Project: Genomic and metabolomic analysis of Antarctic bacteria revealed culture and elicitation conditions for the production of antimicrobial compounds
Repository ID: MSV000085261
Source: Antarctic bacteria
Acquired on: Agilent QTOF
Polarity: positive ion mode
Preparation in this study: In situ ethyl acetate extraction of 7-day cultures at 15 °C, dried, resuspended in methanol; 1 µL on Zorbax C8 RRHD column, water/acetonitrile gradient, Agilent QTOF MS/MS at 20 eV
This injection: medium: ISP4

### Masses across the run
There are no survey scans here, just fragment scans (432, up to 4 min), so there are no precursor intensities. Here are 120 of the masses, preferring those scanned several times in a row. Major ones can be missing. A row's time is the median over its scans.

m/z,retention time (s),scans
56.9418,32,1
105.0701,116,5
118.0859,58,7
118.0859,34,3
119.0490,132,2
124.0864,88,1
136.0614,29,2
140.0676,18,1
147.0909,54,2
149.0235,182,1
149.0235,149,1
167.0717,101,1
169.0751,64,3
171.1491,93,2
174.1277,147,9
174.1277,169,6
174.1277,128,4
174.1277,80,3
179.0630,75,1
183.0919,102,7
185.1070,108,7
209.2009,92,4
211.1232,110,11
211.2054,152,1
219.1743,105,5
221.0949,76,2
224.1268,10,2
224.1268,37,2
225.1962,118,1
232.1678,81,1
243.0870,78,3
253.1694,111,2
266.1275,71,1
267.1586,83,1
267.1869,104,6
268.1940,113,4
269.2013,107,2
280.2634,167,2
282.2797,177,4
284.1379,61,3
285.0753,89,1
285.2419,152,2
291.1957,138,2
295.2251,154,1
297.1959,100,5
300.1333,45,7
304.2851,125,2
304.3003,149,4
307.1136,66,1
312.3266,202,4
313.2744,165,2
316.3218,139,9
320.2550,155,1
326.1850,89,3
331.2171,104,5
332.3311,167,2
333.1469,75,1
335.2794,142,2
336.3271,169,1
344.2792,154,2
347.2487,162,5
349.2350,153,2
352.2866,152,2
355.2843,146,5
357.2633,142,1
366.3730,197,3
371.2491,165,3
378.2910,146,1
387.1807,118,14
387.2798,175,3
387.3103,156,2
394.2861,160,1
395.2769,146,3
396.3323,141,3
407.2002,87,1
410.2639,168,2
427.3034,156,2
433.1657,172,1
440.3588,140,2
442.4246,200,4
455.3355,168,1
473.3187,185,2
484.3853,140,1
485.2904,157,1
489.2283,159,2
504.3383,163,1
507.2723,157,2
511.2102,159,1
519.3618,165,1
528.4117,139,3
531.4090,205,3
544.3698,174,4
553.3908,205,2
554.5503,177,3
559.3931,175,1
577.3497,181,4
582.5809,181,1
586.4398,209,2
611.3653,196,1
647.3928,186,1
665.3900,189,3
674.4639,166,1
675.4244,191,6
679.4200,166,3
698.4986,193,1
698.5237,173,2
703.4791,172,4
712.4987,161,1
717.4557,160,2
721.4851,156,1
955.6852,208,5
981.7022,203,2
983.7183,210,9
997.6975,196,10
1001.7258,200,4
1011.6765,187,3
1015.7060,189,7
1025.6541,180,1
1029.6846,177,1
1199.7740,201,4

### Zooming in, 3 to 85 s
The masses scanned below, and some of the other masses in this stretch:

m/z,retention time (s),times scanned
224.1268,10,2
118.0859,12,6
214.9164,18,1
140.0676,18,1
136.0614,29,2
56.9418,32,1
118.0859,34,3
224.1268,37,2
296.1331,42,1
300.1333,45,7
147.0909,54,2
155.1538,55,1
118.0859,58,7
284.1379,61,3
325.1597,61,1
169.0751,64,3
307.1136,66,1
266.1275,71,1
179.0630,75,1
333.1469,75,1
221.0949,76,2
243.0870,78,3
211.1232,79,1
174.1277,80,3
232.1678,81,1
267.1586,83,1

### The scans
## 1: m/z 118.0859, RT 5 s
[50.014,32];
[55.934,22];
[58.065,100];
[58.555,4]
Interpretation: Tentative composition C5H12NO2+. Likely class: Carboxylic acids and derivatives.
Peak formulas, by exact mass: m/z 58.065 C3H8N+ loss of C2H4O2

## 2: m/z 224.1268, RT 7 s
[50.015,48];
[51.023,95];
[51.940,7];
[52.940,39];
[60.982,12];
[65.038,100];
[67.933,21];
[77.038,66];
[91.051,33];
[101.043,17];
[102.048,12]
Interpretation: Ion formula C12H18NO3+; adduct and structure open. A better scan would help confirm this.
Peak formulas, by exact mass: m/z 77.038 C6H5+; m/z 65.038 C5H5+; m/z 51.023 C4H3+

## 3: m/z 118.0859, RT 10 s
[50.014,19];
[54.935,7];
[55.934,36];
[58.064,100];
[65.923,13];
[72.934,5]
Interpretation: Tentative composition C5H12NO2+. Likely class: Carboxylic acids and derivatives.
Peak formulas, by exact mass: m/z 58.064 C3H8N+ loss of C2H4O2

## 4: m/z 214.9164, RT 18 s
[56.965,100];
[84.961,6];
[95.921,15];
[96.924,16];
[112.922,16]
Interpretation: Reads as inorganic or metal-containing ion.

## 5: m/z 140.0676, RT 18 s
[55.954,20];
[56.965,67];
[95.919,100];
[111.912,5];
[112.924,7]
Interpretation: Tentative composition C5H11NNaO2+. Another ion of the same compound would help confirm this. Much of the strong signal is not assigned to this ion.

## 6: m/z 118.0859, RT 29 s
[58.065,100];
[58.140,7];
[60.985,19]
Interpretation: Ion formula C5H12NO2+; adduct and structure open.
Peak formulas, by exact mass: m/z 58.065 C3H8N+ loss of C2H4O2

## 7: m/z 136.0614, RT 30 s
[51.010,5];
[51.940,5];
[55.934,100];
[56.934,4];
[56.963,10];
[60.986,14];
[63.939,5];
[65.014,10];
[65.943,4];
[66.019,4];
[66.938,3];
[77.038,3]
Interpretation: Tentative composition C5H6N5+. Much of the strong signal is not assigned to this ion.

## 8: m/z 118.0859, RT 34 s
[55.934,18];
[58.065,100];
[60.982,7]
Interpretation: Ion formula C5H12NO2+; adduct and structure open.
Peak formulas, by exact mass: m/z 58.065 C3H8N+ loss of C2H4O2

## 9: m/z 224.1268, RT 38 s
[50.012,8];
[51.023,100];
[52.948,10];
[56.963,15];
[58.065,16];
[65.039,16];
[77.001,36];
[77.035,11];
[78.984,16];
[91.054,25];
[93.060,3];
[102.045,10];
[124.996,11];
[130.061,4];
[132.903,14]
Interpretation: Ion formula C12H18NO3+; adduct and structure open. A better scan would help confirm this.
Peak formulas, by exact mass: m/z 91.054 C7H7+; m/z 65.039 C5H5+; m/z 58.065 C3H8N+; m/z 51.023 C4H3+

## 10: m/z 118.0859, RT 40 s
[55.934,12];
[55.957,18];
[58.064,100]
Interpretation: Ion formula C5H12NO2+; adduct and structure open.
Peak formulas, by exact mass: m/z 58.064 C3H8N+ loss of C2H4O2

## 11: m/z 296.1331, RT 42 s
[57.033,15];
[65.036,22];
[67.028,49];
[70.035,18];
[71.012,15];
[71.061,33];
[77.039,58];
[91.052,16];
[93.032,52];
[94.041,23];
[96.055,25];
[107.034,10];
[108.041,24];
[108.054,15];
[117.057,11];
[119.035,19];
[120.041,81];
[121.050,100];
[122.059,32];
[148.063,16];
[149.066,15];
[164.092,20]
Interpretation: Likely N6,N6-Dimethyladenosine, CN(C)c1ncnc2c1ncn2C1OC(CO)C(O)C1O (C12H17N5O4, [M+H]+).
Peak formulas, by exact mass: m/z 164.092 C7H10N5+ from *n1cnc2c(N(C)C)ncnc21; m/z 122.059 C7H8NO+; m/z 108.054 C5H6N3+; m/z 96.055 C4H6N3+; m/z 77.039 C6H5+; m/z 71.061 C3H7N2+; m/z 71.012 C3H3O2+; m/z 67.028 C3H3N2+; m/z 57.033 C3H5O+
Possible structures for C12H17N5O4 [M+H]+ (probability): 0.74 N6,N6-Dimethyladenosine, CN(C)c1ncnc2c1ncn2C1OC(CO)C(O)C1O; 0.26 other

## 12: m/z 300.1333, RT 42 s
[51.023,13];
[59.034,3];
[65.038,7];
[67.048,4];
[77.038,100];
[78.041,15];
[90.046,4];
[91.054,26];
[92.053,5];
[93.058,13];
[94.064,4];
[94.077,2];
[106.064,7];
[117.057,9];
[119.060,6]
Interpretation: Likely formula C16H17N3O3 ([M+H]+, ion C16H18N3O3+).
Peak formulas, by exact mass: m/z 119.060 C7H7N2+; m/z 106.064 C7H8N+; m/z 91.054 C7H7+; m/z 77.038 C6H5+; m/z 65.038 C5H5+; m/z 51.023 C4H3+

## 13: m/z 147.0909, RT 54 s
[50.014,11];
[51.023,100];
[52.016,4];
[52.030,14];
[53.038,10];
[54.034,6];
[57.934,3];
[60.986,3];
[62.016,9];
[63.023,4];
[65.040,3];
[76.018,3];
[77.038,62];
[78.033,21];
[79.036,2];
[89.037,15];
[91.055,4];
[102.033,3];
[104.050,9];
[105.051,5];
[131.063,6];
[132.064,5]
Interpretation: [M+H]+ of C9H10N2; best candidate, uncertain: Dimethylbenzimidazole, Cc1cc2nc[nH]c2cc1C.
Peak formulas, by exact mass: m/z 104.050 C7H6N+ loss of C2H5N; m/z 91.055 C7H7+ loss of C2H4N2; m/z 89.037 C7H5+ loss of C2H6N2; m/z 78.033 C5H4N+ loss of C4H7N; m/z 77.038 C6H5+ loss of C3H6N2; m/z 54.034 C3H4N+ loss of C6H7N; m/z 53.038 C4H5+ loss of C5H6N2; m/z 51.023 C4H3+ loss of C5H8N2
Possible structures for C9H10N2 [M+H]+ (probability): 0.51 Dimethylbenzimidazole, Cc1cc2nc[nH]c2cc1C; 0.06 1,3-Dimethylpyrrolo[1,2-a]pyrazine, Cc1cn2cccc2c(C)n1; 0.05 3,4-Dimethylpyrrolo[1,2-a]pyrazine, Cc1ncc2cccn2c1C; 0.38 other

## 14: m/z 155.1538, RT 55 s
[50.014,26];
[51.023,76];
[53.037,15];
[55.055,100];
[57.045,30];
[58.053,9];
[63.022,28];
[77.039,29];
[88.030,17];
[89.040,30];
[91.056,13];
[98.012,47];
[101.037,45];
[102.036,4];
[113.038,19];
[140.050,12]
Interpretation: Tentative composition C9H19N2+.
Peak formulas, by exact mass: m/z 77.039 C6H5+; m/z 63.022 C5H3+; m/z 57.045 C2H5N2+ loss of C7H14; m/z 55.055 C4H7+; m/z 53.037 C4H5+; m/z 51.023 C4H3+

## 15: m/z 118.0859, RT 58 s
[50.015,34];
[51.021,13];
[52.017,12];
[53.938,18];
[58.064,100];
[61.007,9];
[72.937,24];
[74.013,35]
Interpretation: Tentative composition C5H12NO2+. Likely class: Carboxylic acids and derivatives.
Peak formulas, by exact mass: m/z 58.064 C3H8N+ loss of C2H4O2; m/z 52.017 C3H2N+

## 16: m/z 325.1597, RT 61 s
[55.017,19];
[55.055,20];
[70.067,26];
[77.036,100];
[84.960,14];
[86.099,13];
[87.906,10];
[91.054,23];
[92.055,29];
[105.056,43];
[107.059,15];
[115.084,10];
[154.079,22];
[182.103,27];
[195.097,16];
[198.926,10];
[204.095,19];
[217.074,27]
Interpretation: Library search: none. No confident formula. Small ions: 55.055 C4H7+, 55.017 C3H3O+.

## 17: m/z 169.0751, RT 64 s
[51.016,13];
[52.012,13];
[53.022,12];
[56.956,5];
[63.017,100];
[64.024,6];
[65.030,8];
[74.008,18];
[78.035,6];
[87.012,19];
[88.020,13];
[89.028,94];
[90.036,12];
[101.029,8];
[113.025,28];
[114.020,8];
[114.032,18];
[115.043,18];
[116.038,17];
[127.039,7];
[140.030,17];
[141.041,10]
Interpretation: Ion formula C11H9N2+; adduct and structure open. A better scan would help confirm this. Much of the strong signal is not assigned to this ion.

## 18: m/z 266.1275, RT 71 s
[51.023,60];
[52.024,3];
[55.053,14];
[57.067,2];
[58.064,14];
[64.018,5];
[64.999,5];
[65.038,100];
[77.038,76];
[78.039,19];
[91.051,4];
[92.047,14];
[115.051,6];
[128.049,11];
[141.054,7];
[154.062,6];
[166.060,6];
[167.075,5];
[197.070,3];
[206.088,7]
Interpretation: Likely formula C16H15N3O ([M+H]+, ion C16H16N3O+).
Peak formulas, by exact mass: m/z 128.049 C9H6N+; m/z 77.038 C6H5+; m/z 65.038 C5H5+; m/z 64.018 C4H2N+; m/z 58.064 C3H8N+; m/z 55.053 C4H7+; m/z 51.023 C4H3+

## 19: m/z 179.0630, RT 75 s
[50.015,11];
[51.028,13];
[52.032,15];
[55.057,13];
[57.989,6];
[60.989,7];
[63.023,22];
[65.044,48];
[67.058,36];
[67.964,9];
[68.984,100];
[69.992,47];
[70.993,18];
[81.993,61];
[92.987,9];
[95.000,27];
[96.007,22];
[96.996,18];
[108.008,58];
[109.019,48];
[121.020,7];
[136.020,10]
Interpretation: Ion formula C9H11N2S+; adduct and structure open. A better scan would help confirm this. Much of the strong signal is not assigned to this ion.

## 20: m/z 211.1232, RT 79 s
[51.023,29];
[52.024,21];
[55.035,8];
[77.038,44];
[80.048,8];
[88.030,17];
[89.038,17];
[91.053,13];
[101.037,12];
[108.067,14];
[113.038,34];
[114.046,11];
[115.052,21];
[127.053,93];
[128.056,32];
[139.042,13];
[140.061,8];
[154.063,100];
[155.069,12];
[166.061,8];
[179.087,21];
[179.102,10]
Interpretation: Likely formula C14H14N2 ([M+H]+, ion C14H15N2+).
Peak formulas, by exact mass: m/z 127.053 C10H7+ loss of C4H8N2; m/z 113.038 C9H5+ loss of C5H10N2; m/z 91.053 C7H7+; m/z 89.038 C7H5+; m/z 80.048 C5H6N+; m/z 77.038 C6H5+; m/z 51.023 C4H3+
Possible structures for C14H14N2 [M+H]+ (probability): 0.41 1-propyl-9H-pyrido[3,4-b]indole, CCCc1nccc2c1[nH]c1ccccc12; 0.59 other

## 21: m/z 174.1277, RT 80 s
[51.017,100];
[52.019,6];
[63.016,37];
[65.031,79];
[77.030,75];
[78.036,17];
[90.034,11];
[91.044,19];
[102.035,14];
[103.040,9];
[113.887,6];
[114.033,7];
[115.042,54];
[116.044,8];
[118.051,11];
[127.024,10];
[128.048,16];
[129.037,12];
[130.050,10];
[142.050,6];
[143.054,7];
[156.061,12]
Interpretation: Tentative composition C12H16N+. Much of the strong signal is not assigned to this ion.

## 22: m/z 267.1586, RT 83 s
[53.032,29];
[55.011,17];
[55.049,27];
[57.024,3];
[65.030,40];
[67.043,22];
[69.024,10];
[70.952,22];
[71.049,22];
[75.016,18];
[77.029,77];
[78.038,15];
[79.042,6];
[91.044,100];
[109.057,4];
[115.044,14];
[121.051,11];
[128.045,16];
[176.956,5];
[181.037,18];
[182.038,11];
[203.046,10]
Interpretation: Tentative composition C15H23O4+. A better scan would help confirm this. Much of the strong signal is not assigned to this ion.

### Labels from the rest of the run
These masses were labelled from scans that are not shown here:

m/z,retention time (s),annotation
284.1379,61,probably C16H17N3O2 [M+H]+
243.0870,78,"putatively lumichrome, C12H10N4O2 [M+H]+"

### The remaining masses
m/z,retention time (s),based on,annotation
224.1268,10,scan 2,probably C12H18NO3+
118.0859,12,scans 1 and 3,tentatively C5H12NO2+
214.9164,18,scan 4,probably an inorganic or metal-containing ion
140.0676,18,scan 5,tentatively C5H11NNaO2+ (the spectrum may be mixed)
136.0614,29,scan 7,tentatively C5H6N5+ (the spectrum may be mixed)
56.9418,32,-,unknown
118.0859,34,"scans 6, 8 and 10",C5H12NO2+
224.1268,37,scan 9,probably C12H18NO3+
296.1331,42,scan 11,"likely N6,N6-Dimethyladenosine, C12H17N5O4 [M+H]+"
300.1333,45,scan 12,probably C16H17N3O3 [M+H]+
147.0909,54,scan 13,"tentatively Dimethylbenzimidazole, C9H10N2 [M+H]+"
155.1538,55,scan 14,tentatively C9H19N2+
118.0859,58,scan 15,tentatively C5H12NO2+
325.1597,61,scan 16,unknown
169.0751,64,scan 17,probably C11H9N2+ (the spectrum may be mixed)
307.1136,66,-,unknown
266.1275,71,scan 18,probably C16H15N3O [M+H]+
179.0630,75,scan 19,probably C9H11N2S+ (the spectrum may be mixed)
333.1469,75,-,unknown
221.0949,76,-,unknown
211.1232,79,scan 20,probably C14H14N2 [M+H]+
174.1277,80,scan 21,tentatively C12H16N+ (the spectrum may be mixed)
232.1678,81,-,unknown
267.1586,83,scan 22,tentatively C15H23O4+ (the spectrum may be mixed)